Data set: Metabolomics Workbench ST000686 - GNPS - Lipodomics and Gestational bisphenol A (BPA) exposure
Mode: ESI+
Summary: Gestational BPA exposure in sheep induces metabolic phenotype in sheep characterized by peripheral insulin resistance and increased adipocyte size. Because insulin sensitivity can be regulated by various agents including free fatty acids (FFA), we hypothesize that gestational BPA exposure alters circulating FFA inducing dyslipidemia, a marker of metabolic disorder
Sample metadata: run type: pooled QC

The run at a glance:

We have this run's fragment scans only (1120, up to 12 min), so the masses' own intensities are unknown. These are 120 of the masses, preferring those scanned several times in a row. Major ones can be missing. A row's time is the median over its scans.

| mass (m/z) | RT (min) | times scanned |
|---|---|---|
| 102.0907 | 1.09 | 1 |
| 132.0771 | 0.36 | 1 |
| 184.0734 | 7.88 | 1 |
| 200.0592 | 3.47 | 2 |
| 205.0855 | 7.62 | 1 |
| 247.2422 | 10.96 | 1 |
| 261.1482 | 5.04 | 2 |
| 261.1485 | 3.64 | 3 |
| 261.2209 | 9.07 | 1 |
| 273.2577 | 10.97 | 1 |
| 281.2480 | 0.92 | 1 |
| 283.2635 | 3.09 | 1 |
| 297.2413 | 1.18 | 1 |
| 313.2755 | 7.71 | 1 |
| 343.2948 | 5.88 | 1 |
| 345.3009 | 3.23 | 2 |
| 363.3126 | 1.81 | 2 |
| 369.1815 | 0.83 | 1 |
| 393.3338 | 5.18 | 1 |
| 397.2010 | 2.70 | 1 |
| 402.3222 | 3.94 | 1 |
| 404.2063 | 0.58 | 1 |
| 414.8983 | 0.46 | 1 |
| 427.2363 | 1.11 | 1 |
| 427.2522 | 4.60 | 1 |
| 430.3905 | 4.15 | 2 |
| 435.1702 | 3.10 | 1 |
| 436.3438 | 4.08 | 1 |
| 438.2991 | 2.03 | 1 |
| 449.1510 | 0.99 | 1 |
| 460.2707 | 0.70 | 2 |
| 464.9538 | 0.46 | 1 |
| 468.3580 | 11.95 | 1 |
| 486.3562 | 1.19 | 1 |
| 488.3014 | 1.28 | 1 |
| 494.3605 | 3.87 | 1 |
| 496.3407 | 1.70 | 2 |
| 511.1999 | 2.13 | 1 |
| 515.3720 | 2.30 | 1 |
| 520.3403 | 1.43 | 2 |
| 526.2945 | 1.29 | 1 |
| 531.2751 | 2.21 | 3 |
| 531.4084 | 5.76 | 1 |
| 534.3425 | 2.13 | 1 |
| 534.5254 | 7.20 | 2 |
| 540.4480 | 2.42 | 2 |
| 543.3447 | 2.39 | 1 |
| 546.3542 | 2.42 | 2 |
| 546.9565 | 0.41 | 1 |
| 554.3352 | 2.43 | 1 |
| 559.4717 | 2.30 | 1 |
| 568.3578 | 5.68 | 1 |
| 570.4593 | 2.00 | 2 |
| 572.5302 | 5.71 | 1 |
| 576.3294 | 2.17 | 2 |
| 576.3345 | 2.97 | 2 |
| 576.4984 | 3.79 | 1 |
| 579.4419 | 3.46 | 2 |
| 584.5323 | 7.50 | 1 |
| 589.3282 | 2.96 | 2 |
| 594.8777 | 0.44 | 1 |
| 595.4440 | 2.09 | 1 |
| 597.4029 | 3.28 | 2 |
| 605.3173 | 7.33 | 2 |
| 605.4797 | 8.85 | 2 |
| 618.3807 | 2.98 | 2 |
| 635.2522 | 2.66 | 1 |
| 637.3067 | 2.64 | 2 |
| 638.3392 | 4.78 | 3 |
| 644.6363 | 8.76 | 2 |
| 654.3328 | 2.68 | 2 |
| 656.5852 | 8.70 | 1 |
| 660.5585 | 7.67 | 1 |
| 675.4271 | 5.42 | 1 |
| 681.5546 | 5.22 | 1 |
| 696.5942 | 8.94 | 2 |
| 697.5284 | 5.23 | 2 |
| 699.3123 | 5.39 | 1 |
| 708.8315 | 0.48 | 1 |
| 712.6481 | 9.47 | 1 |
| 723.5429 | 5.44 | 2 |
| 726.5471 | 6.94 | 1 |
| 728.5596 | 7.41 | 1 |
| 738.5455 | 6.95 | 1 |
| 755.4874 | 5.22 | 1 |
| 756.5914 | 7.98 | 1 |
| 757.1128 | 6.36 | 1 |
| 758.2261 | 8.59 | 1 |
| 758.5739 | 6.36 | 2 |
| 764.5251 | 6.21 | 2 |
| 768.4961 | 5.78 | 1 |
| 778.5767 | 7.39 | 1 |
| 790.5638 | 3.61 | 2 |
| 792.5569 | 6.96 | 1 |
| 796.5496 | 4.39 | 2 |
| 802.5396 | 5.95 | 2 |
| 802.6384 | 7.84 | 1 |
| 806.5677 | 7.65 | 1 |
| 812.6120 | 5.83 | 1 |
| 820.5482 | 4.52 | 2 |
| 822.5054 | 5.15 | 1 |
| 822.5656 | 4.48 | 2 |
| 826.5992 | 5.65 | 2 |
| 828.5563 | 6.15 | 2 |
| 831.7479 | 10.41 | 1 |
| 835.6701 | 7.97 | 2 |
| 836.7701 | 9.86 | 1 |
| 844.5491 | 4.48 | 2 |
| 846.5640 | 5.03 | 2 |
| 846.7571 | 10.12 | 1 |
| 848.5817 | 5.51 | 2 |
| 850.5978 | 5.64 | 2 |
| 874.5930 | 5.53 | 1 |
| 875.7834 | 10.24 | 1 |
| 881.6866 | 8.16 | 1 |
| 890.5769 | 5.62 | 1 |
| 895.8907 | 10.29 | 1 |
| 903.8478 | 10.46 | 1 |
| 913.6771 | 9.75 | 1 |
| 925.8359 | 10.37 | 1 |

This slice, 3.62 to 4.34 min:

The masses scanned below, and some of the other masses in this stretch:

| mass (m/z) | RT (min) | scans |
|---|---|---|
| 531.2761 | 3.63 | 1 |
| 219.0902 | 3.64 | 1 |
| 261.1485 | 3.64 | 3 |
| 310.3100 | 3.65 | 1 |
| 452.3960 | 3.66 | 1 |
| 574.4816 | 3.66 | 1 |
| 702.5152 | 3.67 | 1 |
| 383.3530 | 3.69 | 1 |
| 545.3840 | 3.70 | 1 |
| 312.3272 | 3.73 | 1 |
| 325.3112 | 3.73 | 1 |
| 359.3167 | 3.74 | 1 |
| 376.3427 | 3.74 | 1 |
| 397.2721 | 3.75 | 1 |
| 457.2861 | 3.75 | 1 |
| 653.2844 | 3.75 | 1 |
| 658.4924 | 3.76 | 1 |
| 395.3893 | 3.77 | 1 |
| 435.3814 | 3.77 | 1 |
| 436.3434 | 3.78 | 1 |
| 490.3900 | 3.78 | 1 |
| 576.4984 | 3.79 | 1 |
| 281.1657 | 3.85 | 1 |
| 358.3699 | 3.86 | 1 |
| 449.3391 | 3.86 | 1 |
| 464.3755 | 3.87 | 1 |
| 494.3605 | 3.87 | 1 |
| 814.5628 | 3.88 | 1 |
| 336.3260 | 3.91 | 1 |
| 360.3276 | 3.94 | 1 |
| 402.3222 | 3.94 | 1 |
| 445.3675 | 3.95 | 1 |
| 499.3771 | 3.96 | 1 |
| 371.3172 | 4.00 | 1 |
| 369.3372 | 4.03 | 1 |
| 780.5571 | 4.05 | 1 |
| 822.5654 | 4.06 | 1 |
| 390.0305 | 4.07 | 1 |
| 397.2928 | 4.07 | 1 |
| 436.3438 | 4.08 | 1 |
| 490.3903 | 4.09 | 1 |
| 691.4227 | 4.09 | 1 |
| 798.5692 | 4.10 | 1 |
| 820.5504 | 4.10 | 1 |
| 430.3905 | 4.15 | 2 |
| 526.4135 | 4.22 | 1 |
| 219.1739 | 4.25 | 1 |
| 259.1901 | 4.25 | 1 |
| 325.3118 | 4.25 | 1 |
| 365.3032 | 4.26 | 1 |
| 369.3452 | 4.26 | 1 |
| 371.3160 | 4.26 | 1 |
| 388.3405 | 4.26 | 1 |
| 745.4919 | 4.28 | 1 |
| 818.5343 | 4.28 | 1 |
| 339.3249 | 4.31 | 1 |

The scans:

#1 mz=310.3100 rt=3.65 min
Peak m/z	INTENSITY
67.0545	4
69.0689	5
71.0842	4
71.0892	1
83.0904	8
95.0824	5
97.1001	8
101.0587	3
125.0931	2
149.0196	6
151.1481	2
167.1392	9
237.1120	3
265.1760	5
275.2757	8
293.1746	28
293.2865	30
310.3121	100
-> Best ion formula, uncertain: C20H40NO+. A better scan would help confirm this.

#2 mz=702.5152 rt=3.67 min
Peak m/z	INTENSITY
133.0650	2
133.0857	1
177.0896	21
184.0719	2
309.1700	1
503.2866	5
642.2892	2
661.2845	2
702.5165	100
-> Candidate ion formulas, none certain: C38H72NO10+ 0.20. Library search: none.

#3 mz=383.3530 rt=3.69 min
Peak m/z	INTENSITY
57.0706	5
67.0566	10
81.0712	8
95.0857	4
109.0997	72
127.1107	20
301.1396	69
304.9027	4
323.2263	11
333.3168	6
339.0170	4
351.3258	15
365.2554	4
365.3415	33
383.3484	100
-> Best ion formula, uncertain: C24H47O3+.

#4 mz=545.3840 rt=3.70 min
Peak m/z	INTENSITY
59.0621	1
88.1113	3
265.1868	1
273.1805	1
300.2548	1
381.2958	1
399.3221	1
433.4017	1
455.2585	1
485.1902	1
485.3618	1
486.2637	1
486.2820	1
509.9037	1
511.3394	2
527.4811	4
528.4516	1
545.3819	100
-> Neutral losses: C2H4O2 to 485.3618, C6H10O4 to 399.3221. Low-mass fragments fit 88.1113 C5H14N+. No formula scored well. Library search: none.

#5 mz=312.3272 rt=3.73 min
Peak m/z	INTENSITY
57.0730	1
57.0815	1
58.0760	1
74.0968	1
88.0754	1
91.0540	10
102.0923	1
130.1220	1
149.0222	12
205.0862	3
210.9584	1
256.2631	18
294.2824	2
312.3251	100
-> Best ion formula, uncertain: C20H42NO+.

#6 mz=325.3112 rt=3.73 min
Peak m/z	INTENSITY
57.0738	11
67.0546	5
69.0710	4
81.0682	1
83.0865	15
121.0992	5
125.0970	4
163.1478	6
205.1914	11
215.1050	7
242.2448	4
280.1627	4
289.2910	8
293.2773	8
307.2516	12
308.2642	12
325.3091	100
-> Best ion formula, uncertain: C21H41O2+.

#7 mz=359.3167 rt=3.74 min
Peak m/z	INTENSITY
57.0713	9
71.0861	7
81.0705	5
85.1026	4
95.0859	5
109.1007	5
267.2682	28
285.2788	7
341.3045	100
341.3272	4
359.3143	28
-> [M+H]+ of C21H42O4. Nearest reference: MG 18:0; the fit is partial. (monoacylglycerol).
Assigned peaks: m/z 71.0861 C5H11+ | m/z 81.0705 C6H9+ | m/z 95.0859 C7H11+ | m/z 109.1007 C8H13+ | m/z 267.2682 C18H35O+ loss of C3H8O3 | m/z 285.2788 C18H37O2+ loss of C3H6O2 | m/z 341.3045 C21H41O3+ loss of H2O | m/z 359.3143 precursor

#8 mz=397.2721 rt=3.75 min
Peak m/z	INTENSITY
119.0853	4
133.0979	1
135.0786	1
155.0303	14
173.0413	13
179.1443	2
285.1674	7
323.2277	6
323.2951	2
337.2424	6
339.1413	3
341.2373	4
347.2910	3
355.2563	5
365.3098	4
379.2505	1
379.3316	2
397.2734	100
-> Comes out with scan 7, and the two masses fit one molecule, C21H42O4, as [M+H]+ there and [M+K]+ here. That would make the ion C21H42KO4+.

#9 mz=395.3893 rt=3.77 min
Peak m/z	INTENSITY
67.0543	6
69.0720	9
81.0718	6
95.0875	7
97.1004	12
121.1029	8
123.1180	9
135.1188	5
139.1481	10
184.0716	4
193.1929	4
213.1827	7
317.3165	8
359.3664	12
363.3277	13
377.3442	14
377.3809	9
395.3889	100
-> Neutral losses: 2 H2O to 359.3664. Low-mass fragments fit 139.1481 C10H19+, 97.1004 C7H13+, 67.0543 C5H7+. No formula scored well. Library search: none.

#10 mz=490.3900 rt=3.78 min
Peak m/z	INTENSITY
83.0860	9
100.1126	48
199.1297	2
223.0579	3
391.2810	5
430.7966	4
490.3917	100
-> Likely formula C30H51NO4 ([M+H]+, ion C30H52NO4+). Class: Steroids and steroid derivatives.
Assigned peaks: m/z 83.0860 C6H11+ | m/z 100.1126 C6H14N+ | m/z 391.2810 C24H39O4+ loss of C6H13N | m/z 490.3917 precursor

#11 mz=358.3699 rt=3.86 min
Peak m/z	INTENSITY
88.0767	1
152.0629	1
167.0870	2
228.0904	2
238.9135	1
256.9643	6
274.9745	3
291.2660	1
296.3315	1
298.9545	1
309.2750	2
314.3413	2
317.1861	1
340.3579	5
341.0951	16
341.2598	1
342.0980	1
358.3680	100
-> Best ion formula, uncertain: C22H48NO2+.

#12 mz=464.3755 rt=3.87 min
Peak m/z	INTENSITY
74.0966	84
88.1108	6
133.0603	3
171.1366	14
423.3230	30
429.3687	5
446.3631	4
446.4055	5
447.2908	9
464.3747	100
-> Best ion formula, uncertain: C28H50NO4+. A better scan would help confirm this.
Assigned peaks: m/z 74.0966 C4H12N+ | m/z 88.1108 C5H14N+ | m/z 171.1366 C10H19O2+ | m/z 446.3631 C28H48NO3+ loss of H2O | m/z 464.3747 precursor

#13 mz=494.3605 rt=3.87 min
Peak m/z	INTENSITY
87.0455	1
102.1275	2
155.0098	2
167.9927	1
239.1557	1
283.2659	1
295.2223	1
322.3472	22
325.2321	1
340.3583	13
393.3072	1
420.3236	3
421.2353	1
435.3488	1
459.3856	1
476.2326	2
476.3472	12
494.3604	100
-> Probably LPE O-20:1, C25H52NO6P, as [M+H]+.
Assigned peaks: m/z 102.1275 C6H16N+ | m/z 155.0098 C3H8O5P+ | m/z 322.3472 C22H44N+ | m/z 340.3583 C22H46NO+ | m/z 420.3236 C22H47NO4P+ loss of C3H6O2 | m/z 476.3472 C25H51NO5P+ loss of H2O | m/z 494.3604 precursor

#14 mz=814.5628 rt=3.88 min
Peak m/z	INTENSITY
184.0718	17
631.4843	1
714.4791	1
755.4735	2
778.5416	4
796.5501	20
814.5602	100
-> Best ion formula, uncertain: C44H81NO10P+. Class: Glycerophospholipids.
Assigned peaks: m/z 184.0718 C5H15NO4P+ | m/z 796.5501 C44H79NO9P+ loss of H2O | m/z 814.5602 precursor

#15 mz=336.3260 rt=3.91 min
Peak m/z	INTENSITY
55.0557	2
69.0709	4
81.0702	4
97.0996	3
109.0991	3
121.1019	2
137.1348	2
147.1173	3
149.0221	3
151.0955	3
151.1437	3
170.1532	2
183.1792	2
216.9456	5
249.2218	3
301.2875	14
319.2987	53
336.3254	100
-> Best ion formula, uncertain: C22H42NO+.
Assigned peaks: m/z 81.0702 C6H9+ | m/z 121.1019 C9H13+ | m/z 147.1173 C11H15+ | m/z 170.1532 C10H20NO+ | m/z 249.2218 C17H29O+ loss of C5H13N | m/z 301.2875 C22H37+ loss of H2O + NH3 | m/z 319.2987 C22H39O+ loss of NH3 | m/z 336.3254 precursor

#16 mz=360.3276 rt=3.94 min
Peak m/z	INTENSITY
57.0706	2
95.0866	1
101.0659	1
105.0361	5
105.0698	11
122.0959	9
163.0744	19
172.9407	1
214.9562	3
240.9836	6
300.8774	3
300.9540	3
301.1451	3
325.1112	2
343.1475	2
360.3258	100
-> The ion is C24H42NO+.

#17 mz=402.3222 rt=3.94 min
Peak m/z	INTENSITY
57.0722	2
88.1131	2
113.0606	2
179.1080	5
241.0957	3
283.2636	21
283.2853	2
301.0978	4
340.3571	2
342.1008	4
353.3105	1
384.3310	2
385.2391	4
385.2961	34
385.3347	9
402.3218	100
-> Candidate ion formulas, none certain: C22H44NO5+ 0.78. Assuming C22H44NO5+: assigned ions: 385.2961 C22H41O5+, 283.2636 C18H35O2+, 113.0606 C6H9O2+. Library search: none.

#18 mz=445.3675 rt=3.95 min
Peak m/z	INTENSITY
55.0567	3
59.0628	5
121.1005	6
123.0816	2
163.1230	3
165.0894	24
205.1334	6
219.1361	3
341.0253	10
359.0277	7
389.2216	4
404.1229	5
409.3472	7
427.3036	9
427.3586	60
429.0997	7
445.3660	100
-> Best ion formula, uncertain: C29H49O3+.
Assigned peaks: m/z 121.1005 C9H13+ | m/z 219.1361 C14H19O2+ | m/z 409.3472 C29H45O+ loss of 2 H2O | m/z 427.3586 C29H47O2+ loss of H2O | m/z 445.3660 precursor

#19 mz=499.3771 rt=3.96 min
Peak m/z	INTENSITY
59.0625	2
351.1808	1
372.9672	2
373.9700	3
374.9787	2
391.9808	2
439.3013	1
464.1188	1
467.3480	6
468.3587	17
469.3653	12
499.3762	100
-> Best ion formula, uncertain: C30H52NaO4+.
Assigned peaks: m/z 467.3480 C29H48NaO3+ loss of CH4O | m/z 468.3587 C29H49NaO3+• | m/z 469.3653 C29H50NaO3+ loss of CH2O | m/z 499.3762 precursor

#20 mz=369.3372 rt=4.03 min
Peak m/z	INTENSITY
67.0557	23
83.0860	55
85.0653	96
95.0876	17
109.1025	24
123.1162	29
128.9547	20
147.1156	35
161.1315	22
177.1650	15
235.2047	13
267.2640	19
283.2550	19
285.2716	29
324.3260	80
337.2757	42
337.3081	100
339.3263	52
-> Best ion formula, uncertain: C23H45O3+.
Assigned peaks: m/z 83.0860 C6H11+ | m/z 85.0653 C5H9O+ | m/z 123.1162 C9H15+ | m/z 147.1156 C11H15+ | m/z 161.1315 C12H17+ | m/z 337.3081 C22H41O2+ loss of CH4O | m/z 339.3263 C22H43O2+ loss of CH2O
Chance of each structure for C23H44O3 [M+H]+: oxolan-2-ylmethyl octadecanoate, CCCCCCCCCCCCCCCCCC(=O)OCC1CCCO1: 10% | 1-(oxan-2-yloxy)octadecan-9-one, CCCCCCCCCC(=O)CCCCCCCCOC1CCCCO1: 8% | OCC1CC1CCCCCCCCCCCCCCOC1CCCCO1: 5% | something else: 77%

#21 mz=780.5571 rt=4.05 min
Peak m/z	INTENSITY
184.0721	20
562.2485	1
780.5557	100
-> Likely formula C44H78NO8P ([M+H]+, ion C44H79NO8P+). Class: Glycerophospholipids.
Assigned peaks: m/z 184.0721 C5H15NO4P+ | m/z 780.5557 precursor

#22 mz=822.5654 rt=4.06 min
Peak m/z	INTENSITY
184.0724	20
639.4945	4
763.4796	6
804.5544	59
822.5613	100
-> Probably PC 38:6;O, C46H80NO9P, as [M+H]+.
Assigned peaks: m/z 184.0724 C5H15NO4P+ | m/z 804.5544 C46H79NO8P+ loss of H2O | m/z 822.5613 precursor

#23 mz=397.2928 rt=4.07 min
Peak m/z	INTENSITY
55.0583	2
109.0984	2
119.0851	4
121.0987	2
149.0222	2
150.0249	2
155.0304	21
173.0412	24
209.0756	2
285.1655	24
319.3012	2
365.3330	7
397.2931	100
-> Low-mass fragments fit 119.0851 C9H11+. Candidate ion formulas, none certain: C21H42NaO5+ 0.08. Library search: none.

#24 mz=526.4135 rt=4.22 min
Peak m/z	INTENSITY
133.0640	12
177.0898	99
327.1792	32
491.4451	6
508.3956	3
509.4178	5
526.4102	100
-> Candidate ion formulas, none certain: C30H56NO6+ 0.46. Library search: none.

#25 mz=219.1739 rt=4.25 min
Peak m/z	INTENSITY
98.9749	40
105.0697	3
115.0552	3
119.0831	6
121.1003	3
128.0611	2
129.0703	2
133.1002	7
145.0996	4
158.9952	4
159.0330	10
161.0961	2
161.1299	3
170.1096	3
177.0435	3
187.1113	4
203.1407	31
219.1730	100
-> Low-mass fragments fit 121.1003 C9H13+, 105.0697 C8H9+. No formula scored well. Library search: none.

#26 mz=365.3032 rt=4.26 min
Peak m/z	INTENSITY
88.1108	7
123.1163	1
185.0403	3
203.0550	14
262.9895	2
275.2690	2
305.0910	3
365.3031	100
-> Low-mass fragments fit 123.1163 C9H15+, 88.1108 C5H14N+. No formula scored well. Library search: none.

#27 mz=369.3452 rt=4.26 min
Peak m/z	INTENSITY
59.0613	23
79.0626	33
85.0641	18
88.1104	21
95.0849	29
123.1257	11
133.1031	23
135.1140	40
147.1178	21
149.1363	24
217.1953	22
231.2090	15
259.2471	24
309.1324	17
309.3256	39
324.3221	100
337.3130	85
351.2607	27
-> Neutral losses: CH3NO to 324.3221. Low-mass fragments fit 95.0849 C7H11+, 59.0613 C2H7N2+. No formula scored well. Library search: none.

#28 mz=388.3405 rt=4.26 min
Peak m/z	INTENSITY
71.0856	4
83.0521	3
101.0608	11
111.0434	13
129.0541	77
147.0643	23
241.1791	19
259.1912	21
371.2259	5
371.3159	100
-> [M+NH4]+ of C22H42O4, probably Di(2-ethylhexyl) adipate, CCCCC(CC)COC(=O)CCCCC(=O)OCC(CC)CCCC. Class: Fatty Acyls.
Assigned peaks: m/z 111.0434 C6H7O2+ | m/z 129.0541 C6H9O3+ | m/z 147.0643 C6H11O4+ | m/z 259.1912 C14H27O4+ | m/z 371.3159 C22H43O4+ loss of NH3
Chance of each structure for C22H42O4 [M+NH4]+: Di(2-ethylhexyl) adipate, CCCCC(CC)COC(=O)CCCCC(=O)OCC(CC)CCCC: 85% | Dioctyl adipate, CCCCCCCCOC(=O)CCCCC(=O)OCCCCCCCC: 7% | something else: 8%

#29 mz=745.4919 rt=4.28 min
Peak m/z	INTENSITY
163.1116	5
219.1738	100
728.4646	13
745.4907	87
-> Tentatively CC(C)(C)c1cc(Cn2c(=O)n(Cc3cc(C(C)(C)C)c(O)c(C(C)(C)C)c3)c(=O)n(Cc3cc(C(C)(C)C)c(O)c(C(C)(C)C)c3)c2=O)ccc1O (C44H61N3O6, [M+NH4]+). Class: Benzene and substituted derivatives.
Assigned peaks: m/z 163.1116 C11H15O+ | m/z 219.1738 C15H23O+ | m/z 728.4646 C44H62N3O6+ loss of NH3 | m/z 745.4907 precursor
Chance of each structure for C44H61N3O6 [M+NH4]+: CC(C)(C)c1cc(Cn2c(=O)n(Cc3cc(C(C)(C)C)c(O)c(C(C)(C)C)c3)c(=O)n(Cc3cc(C(C)(C)C)c(O)c(C(C)(C)C)c3)c2=O)ccc1O: 67% | something else: 33%

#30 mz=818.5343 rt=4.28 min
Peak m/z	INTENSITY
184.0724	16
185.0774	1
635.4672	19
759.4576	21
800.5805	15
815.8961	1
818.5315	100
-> A weak lead: PC 36:5;O, C44H78NO9P, [M+Na]+. Another ion of the same compound would help confirm this.
Assigned peaks: m/z 759.4576 C41H69NaO9P+ loss of C3H9N | m/z 818.5315 precursor

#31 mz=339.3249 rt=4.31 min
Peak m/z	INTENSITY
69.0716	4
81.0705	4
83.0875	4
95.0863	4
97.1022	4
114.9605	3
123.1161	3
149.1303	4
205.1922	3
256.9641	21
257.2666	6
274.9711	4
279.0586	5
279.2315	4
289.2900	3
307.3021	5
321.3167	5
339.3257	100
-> Best ion formula, uncertain: C22H43O2+.

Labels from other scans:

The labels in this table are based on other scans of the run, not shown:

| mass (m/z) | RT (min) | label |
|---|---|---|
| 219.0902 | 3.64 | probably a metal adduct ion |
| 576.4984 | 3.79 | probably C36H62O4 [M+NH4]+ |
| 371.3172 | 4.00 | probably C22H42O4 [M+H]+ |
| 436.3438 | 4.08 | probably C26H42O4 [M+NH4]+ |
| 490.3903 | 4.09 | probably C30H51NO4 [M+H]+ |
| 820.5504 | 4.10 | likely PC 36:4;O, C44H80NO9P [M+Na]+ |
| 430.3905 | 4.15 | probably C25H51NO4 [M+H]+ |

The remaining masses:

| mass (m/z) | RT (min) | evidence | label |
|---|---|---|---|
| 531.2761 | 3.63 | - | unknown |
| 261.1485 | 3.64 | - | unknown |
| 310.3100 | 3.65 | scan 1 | tentatively C20H40NO+ |
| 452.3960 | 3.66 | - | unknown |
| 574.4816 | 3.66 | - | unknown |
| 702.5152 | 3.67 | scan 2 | unknown |
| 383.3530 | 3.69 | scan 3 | tentatively C24H47O3+ |
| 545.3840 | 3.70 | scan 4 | unknown |
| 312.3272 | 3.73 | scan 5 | tentatively C20H42NO+ |
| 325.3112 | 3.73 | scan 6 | tentatively C21H41O2+ |
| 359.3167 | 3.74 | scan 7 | tentatively MG 18:0 or an isomer, C21H42O4 [M+H]+ |
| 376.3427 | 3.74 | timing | probably [M+NH4]+ of the molecule that gives 359.3167 (tentatively MG 18:0 or an isomer) |
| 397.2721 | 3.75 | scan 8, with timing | probably [M+K]+ of the molecule that gives 359.3167 (tentatively MG 18:0 or an isomer) |
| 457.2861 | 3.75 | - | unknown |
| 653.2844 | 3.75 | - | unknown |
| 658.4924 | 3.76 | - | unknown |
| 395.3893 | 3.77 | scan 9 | unknown |
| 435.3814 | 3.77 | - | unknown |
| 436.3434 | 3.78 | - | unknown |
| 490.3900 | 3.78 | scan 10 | probably C30H51NO4 [M+H]+ |
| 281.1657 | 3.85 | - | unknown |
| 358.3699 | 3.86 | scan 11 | tentatively C22H48NO2+ |
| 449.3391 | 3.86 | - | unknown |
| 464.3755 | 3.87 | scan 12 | tentatively C28H50NO4+ |
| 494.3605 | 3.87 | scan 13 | likely LPE O-20:1, C25H52NO6P [M+H]+ |
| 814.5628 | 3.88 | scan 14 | tentatively C44H81NO10P+ |
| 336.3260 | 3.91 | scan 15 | tentatively C22H42NO+ |
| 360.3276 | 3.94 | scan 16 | probably C24H42NO+ |
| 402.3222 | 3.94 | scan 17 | unknown |
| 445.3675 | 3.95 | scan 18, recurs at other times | tentatively C29H49O3+ (perhaps background, or a peak's tail) |
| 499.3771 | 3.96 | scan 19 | tentatively C30H52NaO4+ |
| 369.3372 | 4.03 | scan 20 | tentatively C23H45O3+ |
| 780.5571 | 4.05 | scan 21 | probably C44H78NO8P [M+H]+ |
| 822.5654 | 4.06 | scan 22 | likely PC 38:6;O, C46H80NO9P [M+H]+ |
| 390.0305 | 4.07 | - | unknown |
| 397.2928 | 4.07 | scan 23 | unknown |
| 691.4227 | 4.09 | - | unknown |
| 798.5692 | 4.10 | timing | probably [M+H]+ of the molecule that gives 820.5504 (likely PC 36:4;O) |
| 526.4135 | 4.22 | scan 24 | unknown |
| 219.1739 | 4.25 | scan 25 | unknown |
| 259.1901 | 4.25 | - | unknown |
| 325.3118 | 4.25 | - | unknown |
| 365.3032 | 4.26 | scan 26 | unknown |
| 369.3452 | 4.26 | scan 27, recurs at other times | unknown (perhaps background, or a peak's tail) |
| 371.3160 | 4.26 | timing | probably [M+H]+ of the molecule that gives 388.3405 (likely Di(2-ethylhexyl) adipate), usually a lab contaminant |
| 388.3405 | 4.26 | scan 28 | likely Di(2-ethylhexyl) adipate, C22H42O4 [M+NH4]+, usually a lab contaminant |
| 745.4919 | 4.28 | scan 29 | tentatively CC(C)(C)c1cc(Cn2c(=O)n(Cc3cc(C(C)(C)C)c(O)c(C(C)(C)C)c3)c(=O)n(Cc3cc(C(C)(C)C)c(O)c(C(C)(C)C)c3)c2=O)ccc1O, C44H61N3O6 [M+NH4]+, usually a lab contaminant |
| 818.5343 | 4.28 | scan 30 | tentatively PC 36:5;O, C44H78NO9P [M+Na]+ |
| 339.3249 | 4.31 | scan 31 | tentatively C22H43O2+ |

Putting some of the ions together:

- At 3.74 min, 3 masses probably come from one molecule, tentatively MG 18:0 or an isomer (C21H42O4): 359.3167 [M+H]+, 376.3427 [M+NH4]+ and 397.2721 [M+K]+.
- At 4.10 min, 2 masses probably come from one molecule, likely PC 36:4;O (C44H80NO9P): 820.5504 [M+Na]+ and 798.5692 [M+H]+.
- At 4.26 min, 2 masses probably come from one molecule, likely Di(2-ethylhexyl) adipate (C22H42O4), usually a lab contaminant: 388.3405 [M+NH4]+ and 371.3160 [M+H]+.